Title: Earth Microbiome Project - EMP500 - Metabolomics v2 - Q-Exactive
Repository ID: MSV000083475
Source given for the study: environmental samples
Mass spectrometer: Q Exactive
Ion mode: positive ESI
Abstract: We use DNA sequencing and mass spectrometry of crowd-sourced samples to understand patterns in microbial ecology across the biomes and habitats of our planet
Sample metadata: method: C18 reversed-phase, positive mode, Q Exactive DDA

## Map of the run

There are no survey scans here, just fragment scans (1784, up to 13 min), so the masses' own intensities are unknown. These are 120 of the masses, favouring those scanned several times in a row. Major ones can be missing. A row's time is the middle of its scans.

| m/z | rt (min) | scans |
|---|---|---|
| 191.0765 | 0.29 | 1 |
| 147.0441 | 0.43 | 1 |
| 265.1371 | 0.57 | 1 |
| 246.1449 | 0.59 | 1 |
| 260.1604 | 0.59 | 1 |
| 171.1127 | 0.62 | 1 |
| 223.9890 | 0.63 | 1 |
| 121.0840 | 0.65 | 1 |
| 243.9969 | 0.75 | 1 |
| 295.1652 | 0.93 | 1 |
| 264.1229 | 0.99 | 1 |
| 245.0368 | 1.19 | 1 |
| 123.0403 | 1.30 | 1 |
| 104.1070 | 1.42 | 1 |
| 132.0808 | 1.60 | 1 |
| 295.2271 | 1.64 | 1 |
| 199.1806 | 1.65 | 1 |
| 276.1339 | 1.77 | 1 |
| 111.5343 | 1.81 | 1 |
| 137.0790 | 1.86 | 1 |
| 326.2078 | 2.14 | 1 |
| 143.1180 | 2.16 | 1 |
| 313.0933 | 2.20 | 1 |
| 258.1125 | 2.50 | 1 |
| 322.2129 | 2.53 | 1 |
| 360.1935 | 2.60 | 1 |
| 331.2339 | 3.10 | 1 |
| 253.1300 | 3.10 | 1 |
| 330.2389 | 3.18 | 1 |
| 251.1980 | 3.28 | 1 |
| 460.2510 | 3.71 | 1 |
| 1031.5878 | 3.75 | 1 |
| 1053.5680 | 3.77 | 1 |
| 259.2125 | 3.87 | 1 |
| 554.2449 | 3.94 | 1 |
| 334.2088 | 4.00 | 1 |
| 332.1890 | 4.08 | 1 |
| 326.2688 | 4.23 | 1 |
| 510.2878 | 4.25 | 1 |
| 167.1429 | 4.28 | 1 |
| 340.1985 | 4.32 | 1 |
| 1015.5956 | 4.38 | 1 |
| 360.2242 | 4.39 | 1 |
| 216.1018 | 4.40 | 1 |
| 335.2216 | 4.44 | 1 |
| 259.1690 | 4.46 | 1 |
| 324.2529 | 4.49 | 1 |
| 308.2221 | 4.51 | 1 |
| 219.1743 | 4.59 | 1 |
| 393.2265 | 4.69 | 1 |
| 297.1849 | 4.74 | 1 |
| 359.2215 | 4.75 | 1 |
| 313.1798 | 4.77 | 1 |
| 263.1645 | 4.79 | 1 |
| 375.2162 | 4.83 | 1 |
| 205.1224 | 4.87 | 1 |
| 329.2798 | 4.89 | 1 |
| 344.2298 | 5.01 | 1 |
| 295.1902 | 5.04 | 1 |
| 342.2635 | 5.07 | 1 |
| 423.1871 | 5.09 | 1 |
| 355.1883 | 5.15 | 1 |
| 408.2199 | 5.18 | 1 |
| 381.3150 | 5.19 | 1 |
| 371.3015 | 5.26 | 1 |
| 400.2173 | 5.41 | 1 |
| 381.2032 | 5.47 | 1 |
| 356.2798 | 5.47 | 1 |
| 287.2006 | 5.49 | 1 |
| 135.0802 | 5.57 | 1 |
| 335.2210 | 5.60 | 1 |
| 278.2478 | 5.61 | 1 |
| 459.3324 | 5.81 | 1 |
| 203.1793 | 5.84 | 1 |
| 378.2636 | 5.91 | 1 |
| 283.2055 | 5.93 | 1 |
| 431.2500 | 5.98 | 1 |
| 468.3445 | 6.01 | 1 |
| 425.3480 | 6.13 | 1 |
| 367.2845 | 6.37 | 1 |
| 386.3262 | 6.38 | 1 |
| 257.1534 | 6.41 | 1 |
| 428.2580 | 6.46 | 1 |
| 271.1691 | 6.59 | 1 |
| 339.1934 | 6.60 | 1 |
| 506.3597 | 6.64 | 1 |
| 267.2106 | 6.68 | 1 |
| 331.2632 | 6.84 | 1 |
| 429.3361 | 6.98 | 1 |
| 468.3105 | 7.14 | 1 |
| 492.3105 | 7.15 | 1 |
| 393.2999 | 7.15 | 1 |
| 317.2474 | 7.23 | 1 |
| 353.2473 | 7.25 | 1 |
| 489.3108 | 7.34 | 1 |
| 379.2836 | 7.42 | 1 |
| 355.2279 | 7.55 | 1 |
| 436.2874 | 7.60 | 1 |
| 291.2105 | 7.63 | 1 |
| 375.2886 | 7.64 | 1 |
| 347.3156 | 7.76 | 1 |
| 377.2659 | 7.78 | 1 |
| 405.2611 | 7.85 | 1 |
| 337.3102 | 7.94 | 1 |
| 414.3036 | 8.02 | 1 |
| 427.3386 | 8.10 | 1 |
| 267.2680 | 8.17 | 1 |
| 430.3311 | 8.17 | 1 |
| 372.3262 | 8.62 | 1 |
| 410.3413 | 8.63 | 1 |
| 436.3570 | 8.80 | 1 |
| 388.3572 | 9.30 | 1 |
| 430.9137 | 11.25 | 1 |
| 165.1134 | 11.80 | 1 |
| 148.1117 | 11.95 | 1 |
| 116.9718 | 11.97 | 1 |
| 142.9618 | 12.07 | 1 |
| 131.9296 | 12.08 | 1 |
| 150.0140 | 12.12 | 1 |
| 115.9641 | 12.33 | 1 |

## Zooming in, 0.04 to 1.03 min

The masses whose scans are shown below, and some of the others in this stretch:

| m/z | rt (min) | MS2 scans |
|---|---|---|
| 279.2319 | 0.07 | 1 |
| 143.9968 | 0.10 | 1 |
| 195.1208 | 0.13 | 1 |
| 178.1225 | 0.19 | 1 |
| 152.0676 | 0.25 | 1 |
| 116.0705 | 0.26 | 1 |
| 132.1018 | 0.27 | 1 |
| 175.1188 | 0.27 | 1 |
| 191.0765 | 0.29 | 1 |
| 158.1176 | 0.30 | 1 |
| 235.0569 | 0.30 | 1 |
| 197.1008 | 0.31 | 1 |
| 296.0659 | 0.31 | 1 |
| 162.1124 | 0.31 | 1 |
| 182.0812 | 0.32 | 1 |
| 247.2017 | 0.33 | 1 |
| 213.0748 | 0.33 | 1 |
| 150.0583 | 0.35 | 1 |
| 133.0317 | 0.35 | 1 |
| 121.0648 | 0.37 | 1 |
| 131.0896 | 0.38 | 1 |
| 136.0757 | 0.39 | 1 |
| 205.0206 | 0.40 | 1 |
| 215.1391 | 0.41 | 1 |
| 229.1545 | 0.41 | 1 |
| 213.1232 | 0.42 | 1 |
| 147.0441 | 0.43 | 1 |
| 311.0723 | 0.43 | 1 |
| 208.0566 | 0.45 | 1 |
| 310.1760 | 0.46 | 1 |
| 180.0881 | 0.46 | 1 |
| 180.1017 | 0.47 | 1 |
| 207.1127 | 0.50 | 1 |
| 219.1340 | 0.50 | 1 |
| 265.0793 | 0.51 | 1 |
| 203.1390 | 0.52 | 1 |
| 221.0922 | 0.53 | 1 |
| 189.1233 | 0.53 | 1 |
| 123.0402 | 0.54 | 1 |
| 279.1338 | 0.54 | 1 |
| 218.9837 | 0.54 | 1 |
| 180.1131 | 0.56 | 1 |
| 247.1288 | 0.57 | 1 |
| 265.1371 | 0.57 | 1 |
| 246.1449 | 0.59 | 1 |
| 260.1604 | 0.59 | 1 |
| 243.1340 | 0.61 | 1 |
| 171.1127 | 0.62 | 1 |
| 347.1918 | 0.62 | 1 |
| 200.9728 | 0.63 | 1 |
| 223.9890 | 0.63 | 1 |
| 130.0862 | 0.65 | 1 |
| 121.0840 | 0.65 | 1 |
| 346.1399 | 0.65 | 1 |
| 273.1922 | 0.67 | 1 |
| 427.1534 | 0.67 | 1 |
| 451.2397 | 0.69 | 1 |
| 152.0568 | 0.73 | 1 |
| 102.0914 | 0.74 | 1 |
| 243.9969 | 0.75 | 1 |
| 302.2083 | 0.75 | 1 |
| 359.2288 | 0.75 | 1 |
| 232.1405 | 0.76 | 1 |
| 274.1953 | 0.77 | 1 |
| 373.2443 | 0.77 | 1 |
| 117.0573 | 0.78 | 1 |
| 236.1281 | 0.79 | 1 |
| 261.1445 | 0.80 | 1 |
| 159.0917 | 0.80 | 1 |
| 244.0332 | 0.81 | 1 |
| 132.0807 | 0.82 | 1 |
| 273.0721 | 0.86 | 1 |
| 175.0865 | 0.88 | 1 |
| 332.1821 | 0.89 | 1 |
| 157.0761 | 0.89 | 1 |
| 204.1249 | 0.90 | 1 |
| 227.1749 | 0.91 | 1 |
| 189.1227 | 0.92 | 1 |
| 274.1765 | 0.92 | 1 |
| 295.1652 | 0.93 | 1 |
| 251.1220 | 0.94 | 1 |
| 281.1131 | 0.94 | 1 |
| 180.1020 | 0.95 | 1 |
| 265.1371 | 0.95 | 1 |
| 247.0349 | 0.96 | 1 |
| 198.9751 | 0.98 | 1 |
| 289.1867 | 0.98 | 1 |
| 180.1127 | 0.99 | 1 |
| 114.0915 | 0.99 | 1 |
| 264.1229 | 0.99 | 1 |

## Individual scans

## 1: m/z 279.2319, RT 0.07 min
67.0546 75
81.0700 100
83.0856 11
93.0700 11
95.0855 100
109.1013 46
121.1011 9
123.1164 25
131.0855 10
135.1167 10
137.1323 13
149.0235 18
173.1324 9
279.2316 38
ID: The ion is C18H31O2+. Confidence 1.00. Class: Fatty Acyls.
Peak assignments: 67.0546 C5H7+; 81.0700 C6H9+; 83.0856 C6H11+; 93.0700 C7H9+; 95.0855 C7H11+; 109.1013 C8H13+; 121.1011 C9H13+; 123.1164 C9H15+; 131.0855 C10H11+; 135.1167 C10H15+; 137.1323 C10H17+; 279.2316 C18H31O2+ precursor

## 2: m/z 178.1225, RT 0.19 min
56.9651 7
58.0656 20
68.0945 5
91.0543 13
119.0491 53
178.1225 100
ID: The ion is C11H16NO+. Confidence 1.00.
Peak assignments: 58.0656 C3H8N+; 91.0543 C7H7+ loss of C4H9NO; 119.0491 C8H7O+ loss of C3H9N; 178.1225 C11H16NO+ precursor
Structure candidates for C11H16NO [M]+, most likely first: (3-formylphenyl)methyl-trimethylazanium, C[N+](C)(C)Cc1cccc(C=O)c1, p=0.34; (2-formylphenyl)methyl-trimethylazanium, C[N+](C)(C)Cc1ccccc1C=O, p=0.27; trimethyl(phenacyl)azanium, C[N+](C)(C)CC(=O)c1ccccc1, p=0.16; (4-formylphenyl)methyl-trimethylazanium, C[N+](C)(C)Cc1ccc(C=O)cc1, p=0.04; none of these, p=0.19

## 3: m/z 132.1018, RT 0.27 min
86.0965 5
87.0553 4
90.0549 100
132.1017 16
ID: Likely formula C6H13NO2 ([M+H]+, ion C6H14NO2+). Confidence 0.98. Class: Carboxylic acids and derivatives.
Peak assignments: 86.0965 C5H12N+ loss of CH2O2; 90.0549 C3H8NO2+ loss of C3H6; 132.1017 C6H14NO2+ precursor
Structure candidates for C6H13NO2 [M+H]+, most likely first: 2-(propan-2-ylamino)propanoic acid, CC(C)NC(C)C(=O)O, p=0.06; Leucine, CC(C)CC(N)C(=O)O, p=0.05; none of these, p=0.89

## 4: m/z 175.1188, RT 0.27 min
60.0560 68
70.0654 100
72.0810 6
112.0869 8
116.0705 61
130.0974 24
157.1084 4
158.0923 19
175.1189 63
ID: Level 2: Arginine | C6H14N4O2 | [M+H]+ | N=C(N)NCCCC(N)C(=O)O. (Carboxylic acids and derivatives).
Peak assignments: 70.0654 C4H8N+; 72.0810 C4H10N+; 112.0869 C5H10N3+ loss of CH5NO2; 116.0705 C5H10NO2+ loss of CH5N3; 130.0974 C5H12N3O+ loss of CH3NO; 157.1084 C6H13N4O+ loss of H2O; 158.0923 C6H12N3O2+ loss of NH3; 175.1189 C6H15N4O2+ precursor

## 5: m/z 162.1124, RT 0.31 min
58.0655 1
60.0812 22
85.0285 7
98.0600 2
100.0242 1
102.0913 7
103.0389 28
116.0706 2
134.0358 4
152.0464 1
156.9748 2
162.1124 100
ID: The ion is C7H16NO3+. Confidence 1.00. Class: Organonitrogen compounds.
Peak assignments: 60.0812 C3H10N+; 85.0285 C4H5O2+; 98.0600 C5H8NO+; 102.0913 C5H12NO+ loss of C2H4O2; 103.0389 C4H7O3+ loss of C3H9N; 116.0706 C5H10NO2+ loss of C2H6O; 162.1124 C7H16NO3+ precursor

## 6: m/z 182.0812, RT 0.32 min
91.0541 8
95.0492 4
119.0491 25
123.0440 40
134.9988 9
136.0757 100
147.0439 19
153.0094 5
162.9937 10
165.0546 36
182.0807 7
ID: C9H11NO3, seen as [M+H]+. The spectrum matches Tyrosine, NC(Cc1ccc(O)cc1)C(=O)O (MSI level 2). Stereochemistry is not determined. (Organic acids and derivatives / Carboxylic acids and derivatives).
Peak assignments: 91.0541 C7H7+ loss of C2H5NO3; 95.0492 C6H7O+ loss of C3H5NO2; 119.0491 C8H7O+ loss of CH5NO2; 123.0440 C7H7O2+ loss of C2H5NO; 136.0757 C8H10NO+ loss of CH2O2; 147.0439 C9H7O2+ loss of H2O + NH3; 165.0546 C9H9O3+ loss of NH3; 182.0807 C9H12NO3+ precursor

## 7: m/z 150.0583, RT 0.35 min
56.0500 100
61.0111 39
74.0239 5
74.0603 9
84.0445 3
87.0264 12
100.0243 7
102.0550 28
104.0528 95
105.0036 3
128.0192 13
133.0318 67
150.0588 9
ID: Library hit: Methionine; C5H11NO2S; [M+H]+; CSCCC(N)C(=O)O. Belongs to Organic acids and derivatives / Carboxylic acids and derivatives.
Peak assignments: 56.0500 C3H6N+ loss of C2H6O2S; 61.0111 C2H5S+ loss of C3H7NO2; 74.0239 C2H4NO2+ loss of C3H8S; 74.0603 C3H8NO+ loss of C2H4OS; 84.0445 C4H6NO+; 87.0264 C4H7S+ loss of CH5NO2; 102.0550 C4H8NO2+ loss of CH4S; 104.0528 C4H10NS+ loss of CH2O2; 133.0318 C5H9O2S+ loss of NH3; 150.0588 C5H12NO2S+ precursor

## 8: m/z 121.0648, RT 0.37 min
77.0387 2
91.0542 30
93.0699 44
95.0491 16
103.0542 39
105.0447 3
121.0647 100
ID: The ion is C8H9O+. Confidence 1.00.
Peak assignments: 91.0542 C7H7+ loss of CH2O; 93.0699 C7H9+ loss of CO; 95.0491 C6H7O+ loss of C2H2; 103.0542 C8H7+ loss of H2O; 121.0647 C8H9O+ precursor

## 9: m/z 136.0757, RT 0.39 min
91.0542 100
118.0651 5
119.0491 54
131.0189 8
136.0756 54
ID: The ion is C8H10NO+. Possibly formed in the source. Confidence 1.00.
Peak assignments: 91.0542 C7H7+ loss of CH3NO; 118.0651 C8H8N+ loss of H2O; 119.0491 C8H7O+ loss of NH3; 136.0756 C8H10NO+ precursor

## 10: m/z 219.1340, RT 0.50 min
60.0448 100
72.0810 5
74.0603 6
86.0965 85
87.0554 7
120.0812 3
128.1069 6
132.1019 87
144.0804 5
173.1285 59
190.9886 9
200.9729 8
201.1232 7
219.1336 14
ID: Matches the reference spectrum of Serylleucine. Formula C9H18N2O4, ion [M+H]+, structure CC(C)CC(NC(=O)C(N)CO)C(=O)O. Could also be Ser-Ile (CCC(C)C(NC(=O)C(N)CO)C(=O)O).
Peak assignments: 60.0448 C2H6NO+; 72.0810 C4H10N+; 74.0603 C3H8NO+; 86.0965 C5H12N+; 87.0554 C3H7N2O+; 128.1069 C7H14NO+ loss of C2H5NO3; 132.1019 C6H14NO2+ loss of C3H5NO2; 173.1285 C8H17N2O2+ loss of CH2O2; 201.1232 C9H17N2O3+ loss of H2O; 219.1336 C9H19N2O4+ precursor

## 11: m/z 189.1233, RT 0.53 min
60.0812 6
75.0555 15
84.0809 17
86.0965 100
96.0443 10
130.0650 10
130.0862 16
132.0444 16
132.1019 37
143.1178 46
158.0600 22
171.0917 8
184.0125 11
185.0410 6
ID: Likely formula C8H16N2O3 ([M+H]+, ion C8H17N2O3+). Confidence 0.97. Class: Carboxylic acids and derivatives.
Peak assignments: 60.0812 C3H10N+; 75.0555 C2H7N2O+; 84.0809 C5H10N+; 86.0965 C5H12N+; 96.0443 C5H6NO+; 130.0862 C6H12NO2+ loss of C2H5NO; 132.1019 C6H14NO2+ loss of C2H3NO; 143.1178 C7H15N2O+ loss of CH2O2
Structure candidates for C8H16N2O3 [M+H]+, most likely first: Gly-Ile, CCC(C)C(NC(=O)CN)C(=O)O, p=0.24; Gly-Leu, CC(C)CC(NC(=O)CN)C(=O)O, p=0.09; 3-methyl-2-(methylcarbamoylamino)pentanoic acid, CCC(C)C(NC(=O)NC)C(=O)O, p=0.04; none of these, p=0.63

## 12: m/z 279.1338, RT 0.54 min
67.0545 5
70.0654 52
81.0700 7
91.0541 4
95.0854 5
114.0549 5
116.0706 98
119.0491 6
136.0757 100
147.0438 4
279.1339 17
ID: tyrosyl-proline, C14H18N2O4, [M+H]+, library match (level 2). SMILES C(=O)(C(N)Cc1ccc(O)cc1)N1CCCC1C(=O)O.
Peak assignments: 70.0654 C4H8N+ pyrrolinium (proline/pyrrolidine immonium); 91.0541 C7H7+ benzyl/tropylium; 114.0549 C5H8NO2+; 116.0706 C5H10NO2+; 119.0491 C8H7O+; 136.0757 C8H10NO+ tyrosine immonium; 147.0438 C9H7O2+; 279.1339 C14H19N2O4+ precursor

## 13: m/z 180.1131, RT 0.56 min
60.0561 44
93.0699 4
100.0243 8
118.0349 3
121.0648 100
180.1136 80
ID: Likely formula C9H13N3O ([M+H]+, ion C9H14N3O+). Confidence 0.79.
Peak assignments: 121.0648 C8H9O+ loss of CH5N3; 180.1136 C9H14N3O+ precursor

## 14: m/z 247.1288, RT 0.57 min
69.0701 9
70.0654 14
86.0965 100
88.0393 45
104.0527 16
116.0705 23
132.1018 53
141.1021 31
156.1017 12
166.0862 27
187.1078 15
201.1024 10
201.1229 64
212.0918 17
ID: aspartylleucine, C10H18N2O5, [M+H]+, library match (level 2). SMILES CC(C)CC(NC(=O)C(N)CC(=O)O)C(=O)O No standard was run, so an isomer is possible. Belongs to Organic acids and derivatives / Carboxylic acids and derivatives.
Peak assignments: 69.0701 C5H9+; 70.0654 C4H8N+; 86.0965 C5H12N+; 88.0393 C3H6NO2+; 116.0705 C5H10NO2+; 132.1018 C6H14NO2+; 141.1021 C7H13N2O+; 156.1017 C8H14NO2+ loss of C2H5NO3; 166.0862 C9H12NO2+; 187.1078 C8H15N2O3+ loss of C2H4O2; 201.1229 C9H17N2O3+ loss of CH2O2; 212.0918 C10H14NO4+ loss of H2O + NH3

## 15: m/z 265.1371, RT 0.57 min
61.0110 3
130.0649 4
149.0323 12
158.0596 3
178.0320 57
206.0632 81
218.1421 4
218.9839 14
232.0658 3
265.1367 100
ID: Neutral losses: C3H9N to 206.0632. By mass alone: 130.0649 C9H8N+. Candidate ion formulas, none certain: C14H21N2OS+ 0.37.

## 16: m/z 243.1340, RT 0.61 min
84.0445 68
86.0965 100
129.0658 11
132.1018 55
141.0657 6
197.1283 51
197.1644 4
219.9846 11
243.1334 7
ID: The ion is C11H19N2O4+. Confidence 1.00. Class: Carboxylic acids and derivatives.
Peak assignments: 84.0445 C4H6NO+; 86.0965 C5H12N+; 129.0658 C5H9N2O2+; 132.1018 C6H14NO2+; 141.0657 C6H9N2O2+; 197.1283 C10H17N2O2+ loss of CH2O2; 243.1334 C11H19N2O4+ precursor

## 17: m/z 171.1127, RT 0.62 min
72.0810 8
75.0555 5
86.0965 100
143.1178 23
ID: The ion is C8H15N2O2+. Confidence 1.00.
Peak assignments: 72.0810 C4H10N+ loss of C4H5NO2; 75.0555 C2H7N2O+ loss of C6H8O; 86.0965 C5H12N+ loss of C3H3NO2; 143.1178 C7H15N2O+ loss of CO

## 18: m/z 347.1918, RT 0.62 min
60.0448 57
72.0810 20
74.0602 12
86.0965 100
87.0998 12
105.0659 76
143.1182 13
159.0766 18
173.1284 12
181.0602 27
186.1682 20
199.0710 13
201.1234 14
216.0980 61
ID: [M+H]+ of C14H26N4O6; a weak lead is Ser-Gln-Ile, CCC(C)C(NC(=O)C(CCC(N)=O)NC(=O)C(N)CO)C(=O)O or something close to it. Confidence 0.51.
Peak assignments: 60.0448 C2H6NO+; 72.0810 C4H10N+; 74.0602 C3H8NO+; 86.0965 C5H12N+; 105.0659 C3H9N2O2+; 143.1182 C7H15N2O+; 159.0766 C6H11N2O3+; 173.1284 C8H17N2O2+; 181.0602 C8H9N2O3+; 199.0710 C8H11N2O4+; 201.1234 C9H17N2O3+; 216.0980 C8H14N3O4+
Structure candidates for C14H26N4O6 [M+H]+, most likely first: Ser-Gln-Ile, CCC(C)C(NC(=O)C(CCC(N)=O)NC(=O)C(N)CO)C(=O)O, p=0.12; Gln-Ser-Ile, CCC(C)C(NC(=O)C(CO)NC(=O)C(N)CCC(N)=O)C(=O)O, p=0.05; Ser-Gln-Leu, CC(C)CC(NC(=O)C(CCC(N)=O)NC(=O)C(N)CO)C(=O)O, p=0.04; Gln-Ser-Leu, CC(C)CC(NC(=O)C(CO)NC(=O)C(N)CCC(N)=O)C(=O)O, p=0.03; none of these, p=0.76

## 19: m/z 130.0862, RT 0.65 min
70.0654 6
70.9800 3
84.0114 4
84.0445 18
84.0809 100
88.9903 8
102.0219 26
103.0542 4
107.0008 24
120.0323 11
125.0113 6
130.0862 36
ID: Likely formula C6H11NO2 ([M+H]+, ion C6H12NO2+). Confidence 0.97. Class: Carboxylic acids and derivatives.
Peak assignments: 70.0654 C4H8N+ loss of C2H4O2; 84.0445 C4H6NO+ loss of C2H6O; 84.0809 C5H10N+ loss of CH2O2; 130.0862 C6H12NO2+ precursor
Structure candidates for C6H11NO2 [M+H]+, most likely first: Pipecolic acid, O=C(O)C1CCCCN1, p=0.12; cycloleucine, NC1(C(=O)O)CCCC1, p=0.05; 2-iminohexanoic acid, CCCCC(=N)C(=O)O, p=0.03; none of these, p=0.80

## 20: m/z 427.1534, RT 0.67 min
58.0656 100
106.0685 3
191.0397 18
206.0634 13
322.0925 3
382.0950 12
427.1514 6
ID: Best ion formula, uncertain: C19H27N2O7S+. Confidence 0.53.
Peak assignments: 58.0656 C3H8N+; 191.0397 C10H9NOS+•; 206.0634 C11H12NOS+; 382.0950 C17H20NO7S+ loss of C2H7N; 427.1514 C19H27N2O7S+ precursor

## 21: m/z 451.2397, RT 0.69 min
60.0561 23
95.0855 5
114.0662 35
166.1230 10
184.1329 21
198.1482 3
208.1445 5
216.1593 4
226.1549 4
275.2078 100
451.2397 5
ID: Neutral losses: C6H8O6 to 275.2078. By mass alone: 166.1230 C10H16NO+, 114.0662 C4H8N3O+, 95.0855 C7H11+. Candidate ion formulas, none certain: C18H35N4O9+ 0.32.

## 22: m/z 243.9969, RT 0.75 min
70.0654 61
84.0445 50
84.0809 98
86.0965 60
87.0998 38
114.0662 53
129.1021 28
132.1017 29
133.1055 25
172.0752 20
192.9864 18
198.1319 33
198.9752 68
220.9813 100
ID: Neutral losses: CH3NO to 198.9752.

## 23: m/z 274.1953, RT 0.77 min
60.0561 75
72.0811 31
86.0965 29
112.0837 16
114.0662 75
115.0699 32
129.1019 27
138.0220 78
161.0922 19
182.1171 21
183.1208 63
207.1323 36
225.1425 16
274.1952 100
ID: By mass alone: 129.1019 C6H13N2O+, 114.0662 C4H8N3O+, 86.0965 C5H12N+, 72.0811 C4H10N+. Commonly read as 86.0965 (leucine or isoleucine immonium), though other structures fit.

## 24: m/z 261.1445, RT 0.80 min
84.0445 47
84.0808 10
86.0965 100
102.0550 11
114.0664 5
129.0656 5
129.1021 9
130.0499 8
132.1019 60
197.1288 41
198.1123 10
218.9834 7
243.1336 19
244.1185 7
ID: Likely formula C11H20N2O5 ([M+H]+, ion C11H21N2O5+). Confidence 0.96. Class: Carboxylic acids and derivatives.
Peak assignments: 84.0445 C4H6NO+; 84.0808 C5H10N+; 86.0965 C5H12N+; 102.0550 C4H8NO2+; 129.0656 C5H9N2O2+; 129.1021 C6H13N2O+; 130.0499 C5H8NO3+; 132.1019 C6H14NO2+; 197.1288 C10H17N2O2+ loss of CH2O2 + H2O; 198.1123 C10H16NO3+ loss of CH5NO2; 243.1336 C11H19N2O4+ loss of H2O; 244.1185 C11H18NO5+ loss of NH3
Structure candidates for C11H20N2O5 [M+H]+, most likely first: Glu-Leu, CC(C)CC(NC(=O)C(N)CCC(=O)O)C(=O)O, p=0.50; glutamylisoleucine, CCC(C)C(NC(=O)C(N)CCC(=O)O)C(=O)O, p=0.04; none of these, p=0.46

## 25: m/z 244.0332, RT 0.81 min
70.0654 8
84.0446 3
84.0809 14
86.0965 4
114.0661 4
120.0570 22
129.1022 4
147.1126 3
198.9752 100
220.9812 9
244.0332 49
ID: Likely formula C10H14BrNO ([M+H]+, ion C10H15BrNO+). Confidence 0.92.
Peak assignments: 70.0654 C4H8N+; 84.0809 C5H10N+; 86.0965 C5H12N+; 120.0570 C8H8O+•; 198.9752 C8H8BrO+ loss of C2H7N; 244.0332 C10H15BrNO+ precursor
Structure candidates for C10H14BrNO [M+H]+, most likely first: 2-bromo-4-[2-(dimethylamino)ethyl]phenol, CN(C)CCc1ccc(O)c(Br)c1 (in silico), p=0.12; none of these, p=0.88

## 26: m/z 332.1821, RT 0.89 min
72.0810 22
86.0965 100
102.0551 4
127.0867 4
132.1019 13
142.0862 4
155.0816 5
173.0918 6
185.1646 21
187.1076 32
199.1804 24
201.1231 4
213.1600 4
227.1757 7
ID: Likely formula C14H25N3O6 ([M+H]+, ion C14H26N3O6+). Confidence 0.97.
Peak assignments: 72.0810 C4H10N+; 86.0965 C5H12N+; 127.0867 C6H11N2O+; 132.1019 C6H14NO2+; 155.0816 C7H11N2O2+; 173.0918 C7H13N2O3+; 185.1646 C10H21N2O+; 187.1076 C8H15N2O3+; 199.1804 C11H23N2O+; 201.1231 C9H17N2O3+; 227.1757 C12H23N2O2+

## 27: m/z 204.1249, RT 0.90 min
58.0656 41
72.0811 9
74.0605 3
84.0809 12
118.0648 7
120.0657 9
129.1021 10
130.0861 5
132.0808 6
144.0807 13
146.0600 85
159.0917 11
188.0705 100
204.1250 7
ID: By mass alone: 159.0917 C10H11N2+, 144.0807 C10H10N+, 132.0808 C9H10N+, 129.1021 C6H13N2O+, 120.0657 C4H10NO3+, 84.0809 C5H10N+, 72.0811 C4H10N+, 58.0656 C3H8N+.

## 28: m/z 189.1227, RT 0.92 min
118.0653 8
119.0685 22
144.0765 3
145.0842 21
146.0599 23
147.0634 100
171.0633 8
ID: Reads as siloxane background ion. Confidence 0.95.

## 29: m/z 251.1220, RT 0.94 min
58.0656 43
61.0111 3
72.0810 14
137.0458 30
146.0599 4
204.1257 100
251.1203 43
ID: By mass alone: 72.0810 C4H10N+, 58.0656 C3H8N+. Candidate ion formulas, none certain: C13H19N2OS+ 0.32.

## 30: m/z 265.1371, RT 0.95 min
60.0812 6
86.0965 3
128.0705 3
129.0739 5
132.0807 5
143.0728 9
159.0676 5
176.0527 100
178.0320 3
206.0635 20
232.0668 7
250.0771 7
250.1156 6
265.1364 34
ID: Neutral losses: C3H9N to 206.0635. By mass alone: 60.0812 C3H10N+. Candidate ion formulas, none certain: C14H21N2OS+ 0.28.

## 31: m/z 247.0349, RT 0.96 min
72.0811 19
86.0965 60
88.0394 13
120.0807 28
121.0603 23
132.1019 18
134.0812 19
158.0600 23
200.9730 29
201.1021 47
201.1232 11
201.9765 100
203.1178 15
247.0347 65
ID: Best ion formula, uncertain: C9H9F2N2O2S+. The call may need more than this one scan. Some main peaks are unassigned, so the spectrum may be mixed.

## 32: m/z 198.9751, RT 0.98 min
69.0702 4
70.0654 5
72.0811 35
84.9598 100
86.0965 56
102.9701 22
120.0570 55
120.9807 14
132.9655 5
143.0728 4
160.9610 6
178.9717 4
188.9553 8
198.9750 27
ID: No annotation.

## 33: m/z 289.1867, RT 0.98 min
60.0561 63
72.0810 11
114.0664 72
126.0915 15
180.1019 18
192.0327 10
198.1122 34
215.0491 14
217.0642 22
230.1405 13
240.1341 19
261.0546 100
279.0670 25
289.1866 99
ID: Likely formula C12H24N4O4 ([M+H]+, ion C12H25N4O4+). Confidence 0.87. Class: Carboxylic acids and derivatives. This scan alone may not settle the call.
Peak assignments: 72.0810 C4H10N+; 114.0664 C4H8N3O+; 126.0915 C7H12NO+; 180.1019 C10H14NO2+; 198.1122 C10H16NO3+ loss of C2H9N3O; 240.1341 C11H18N3O3+; 289.1866 C12H25N4O4+ precursor

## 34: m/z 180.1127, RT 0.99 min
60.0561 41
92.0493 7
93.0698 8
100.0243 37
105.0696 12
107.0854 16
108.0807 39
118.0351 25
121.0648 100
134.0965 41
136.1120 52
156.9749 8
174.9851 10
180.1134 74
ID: Best ion formula, uncertain: C9H14N3O+. Possibly formed in the source. Confidence 0.56.
Peak assignments: 92.0493 C6H6N+ loss of C3H8N2O; 93.0698 C7H9+ loss of C2H5N3O; 105.0696 C8H9+ loss of CH5N3O; 107.0854 C8H11+ loss of CH3N3O; 108.0807 C7H10N+ loss of C2H4N2O; 121.0648 C8H9O+ loss of CH5N3; 180.1134 C9H14N3O+ precursor

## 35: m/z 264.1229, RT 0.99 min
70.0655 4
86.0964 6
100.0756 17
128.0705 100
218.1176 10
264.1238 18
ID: Likely formula C14H17NO4 ([M+H]+, ion C14H18NO4+). Confidence 0.96. Class: Carboxylic acids and derivatives.
Peak assignments: 86.0964 C5H12N+; 100.0756 C5H10NO+; 128.0705 C6H10NO2+; 218.1176 C13H16NO2+ loss of CH2O2; 264.1238 C14H18NO4+ precursor
Structure candidates for C14H17NO4 [M+H]+, most likely first: O=C(CCN1CCCC1C(=O)O)c1ccccc1O, p=0.31; O=C(O)C(CN1CCCC1C(=O)O)c1ccccc1 (in silico), p=0.03; none of these, p=0.66

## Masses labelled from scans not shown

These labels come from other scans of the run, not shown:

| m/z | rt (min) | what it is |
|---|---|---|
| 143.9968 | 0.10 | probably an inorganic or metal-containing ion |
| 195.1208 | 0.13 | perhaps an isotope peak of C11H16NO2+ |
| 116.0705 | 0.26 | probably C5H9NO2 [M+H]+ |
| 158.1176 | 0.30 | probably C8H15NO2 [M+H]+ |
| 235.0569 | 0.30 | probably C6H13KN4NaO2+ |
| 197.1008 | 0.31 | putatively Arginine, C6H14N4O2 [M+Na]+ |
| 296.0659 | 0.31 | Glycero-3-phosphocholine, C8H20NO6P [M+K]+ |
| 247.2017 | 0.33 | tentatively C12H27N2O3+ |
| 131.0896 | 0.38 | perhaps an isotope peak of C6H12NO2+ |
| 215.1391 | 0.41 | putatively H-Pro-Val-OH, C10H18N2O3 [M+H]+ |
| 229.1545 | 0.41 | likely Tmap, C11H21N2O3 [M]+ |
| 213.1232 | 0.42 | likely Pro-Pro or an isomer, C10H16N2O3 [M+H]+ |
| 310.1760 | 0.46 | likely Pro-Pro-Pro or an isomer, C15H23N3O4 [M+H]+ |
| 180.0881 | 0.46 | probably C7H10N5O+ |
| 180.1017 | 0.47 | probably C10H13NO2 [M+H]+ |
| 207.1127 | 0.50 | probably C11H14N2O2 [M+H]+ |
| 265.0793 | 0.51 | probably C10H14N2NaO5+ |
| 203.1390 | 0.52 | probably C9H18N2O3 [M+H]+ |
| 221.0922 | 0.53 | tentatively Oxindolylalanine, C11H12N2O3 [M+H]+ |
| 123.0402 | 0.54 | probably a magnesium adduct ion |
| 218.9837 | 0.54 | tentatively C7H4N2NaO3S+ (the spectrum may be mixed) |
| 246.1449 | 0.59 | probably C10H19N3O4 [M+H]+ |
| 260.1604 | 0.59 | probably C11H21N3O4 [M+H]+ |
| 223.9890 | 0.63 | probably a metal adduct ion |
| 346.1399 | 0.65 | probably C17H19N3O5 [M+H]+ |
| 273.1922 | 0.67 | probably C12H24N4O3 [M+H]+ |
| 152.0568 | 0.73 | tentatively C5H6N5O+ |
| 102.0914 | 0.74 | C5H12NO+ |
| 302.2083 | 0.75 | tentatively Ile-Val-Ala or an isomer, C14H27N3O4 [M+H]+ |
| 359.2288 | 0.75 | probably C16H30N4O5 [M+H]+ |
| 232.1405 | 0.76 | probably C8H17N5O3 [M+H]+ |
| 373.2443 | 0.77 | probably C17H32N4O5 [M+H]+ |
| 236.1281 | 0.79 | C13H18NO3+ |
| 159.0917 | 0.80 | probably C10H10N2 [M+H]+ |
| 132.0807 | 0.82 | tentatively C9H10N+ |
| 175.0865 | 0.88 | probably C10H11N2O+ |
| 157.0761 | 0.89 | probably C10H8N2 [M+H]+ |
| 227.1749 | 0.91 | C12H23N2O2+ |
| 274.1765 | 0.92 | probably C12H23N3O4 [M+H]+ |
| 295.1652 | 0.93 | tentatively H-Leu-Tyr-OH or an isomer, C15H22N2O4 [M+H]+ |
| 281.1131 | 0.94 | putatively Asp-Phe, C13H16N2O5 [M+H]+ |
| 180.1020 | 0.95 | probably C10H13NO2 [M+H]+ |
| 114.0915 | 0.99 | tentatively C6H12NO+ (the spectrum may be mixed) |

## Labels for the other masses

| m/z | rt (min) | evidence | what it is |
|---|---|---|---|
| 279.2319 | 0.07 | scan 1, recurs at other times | C18H31O2+ (perhaps background, or a peak's tail) |
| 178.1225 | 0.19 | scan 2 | C11H16NO+ |
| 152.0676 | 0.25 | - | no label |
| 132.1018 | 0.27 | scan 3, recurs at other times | probably C6H13NO2 [M+H]+ (perhaps background, or a peak's tail) |
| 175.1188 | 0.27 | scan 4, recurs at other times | putatively Arginine, C6H14N4O2 [M+H]+ (perhaps background, or a peak's tail) |
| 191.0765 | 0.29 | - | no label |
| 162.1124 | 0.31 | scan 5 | C7H16NO3+ |
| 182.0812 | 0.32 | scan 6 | putatively Tyrosine, C9H11NO3 [M+H]+ |
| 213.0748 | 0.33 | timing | probably [M+K]+ of the molecule that gives 197.1008 (putatively Arginine) |
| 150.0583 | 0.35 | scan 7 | putatively Methionine, C5H11NO2S [M+H]+ |
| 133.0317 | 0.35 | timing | probably [M+H-NH3]+ of the molecule that gives 150.0583 (putatively Methionine) |
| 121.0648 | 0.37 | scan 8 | C8H9O+ |
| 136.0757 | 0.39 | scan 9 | C8H10NO+ |
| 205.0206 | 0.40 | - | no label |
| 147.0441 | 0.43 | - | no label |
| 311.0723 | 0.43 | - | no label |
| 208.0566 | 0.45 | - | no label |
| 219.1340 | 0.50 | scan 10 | putatively Serylleucine or an isomer, C9H18N2O4 [M+H]+ |
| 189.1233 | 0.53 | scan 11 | probably C8H16N2O3 [M+H]+ |
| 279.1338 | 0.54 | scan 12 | putatively tyrosyl-proline, C14H18N2O4 [M+H]+ |
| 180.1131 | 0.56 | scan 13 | probably C9H13N3O [M+H]+ |
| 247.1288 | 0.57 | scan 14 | putatively aspartylleucine or an isomer, C10H18N2O5 [M+H]+ |
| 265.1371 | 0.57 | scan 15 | no label |
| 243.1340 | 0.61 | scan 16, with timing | probably [M+H-NH3]+ of the molecule that gives 260.1604 (C11H21N3O4) |
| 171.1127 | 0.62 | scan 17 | C8H15N2O2+ |
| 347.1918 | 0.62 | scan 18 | tentatively Ser-Gln-Ile or an isomer, C14H26N4O6 [M+H]+ |
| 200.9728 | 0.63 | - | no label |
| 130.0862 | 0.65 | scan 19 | probably C6H11NO2 [M+H]+ |
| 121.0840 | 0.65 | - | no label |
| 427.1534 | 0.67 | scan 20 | tentatively C19H27N2O7S+ |
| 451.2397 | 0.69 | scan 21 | no label |
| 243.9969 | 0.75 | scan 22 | no label |
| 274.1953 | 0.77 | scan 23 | no label |
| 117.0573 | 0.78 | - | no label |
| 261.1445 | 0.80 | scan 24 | probably C11H20N2O5 [M+H]+ |
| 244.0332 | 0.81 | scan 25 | probably C10H14BrNO [M+H]+ |
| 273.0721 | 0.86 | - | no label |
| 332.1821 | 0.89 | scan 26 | probably C14H25N3O6 [M+H]+ |
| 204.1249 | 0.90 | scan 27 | no label |
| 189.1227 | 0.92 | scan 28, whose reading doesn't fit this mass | no label |
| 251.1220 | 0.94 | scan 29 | no label |
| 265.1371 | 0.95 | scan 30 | no label |
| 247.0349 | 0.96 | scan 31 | tentatively C9H9F2N2O2S+ (the spectrum may be mixed) |
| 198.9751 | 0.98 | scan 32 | no label |
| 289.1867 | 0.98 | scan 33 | probably C12H24N4O4 [M+H]+ |
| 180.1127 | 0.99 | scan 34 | tentatively C9H14N3O+ |
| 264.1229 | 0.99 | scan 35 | probably C14H17NO4 [M+H]+ |

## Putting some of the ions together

- At 0.31 min, 2 masses probably come from one molecule, putatively Arginine (C6H14N4O2): 197.1008 [M+Na]+ and 213.0748 [M+K]+.
- At 0.35 min, 2 masses probably come from one molecule, putatively Methionine (C5H11NO2S): 150.0583 [M+H]+ and 133.0317 [M+H-NH3]+.
- At 0.59 min, 2 masses probably come from one molecule, C11H21N3O4: 260.1604 [M+H]+ and 243.1340 [M+H-NH3]+.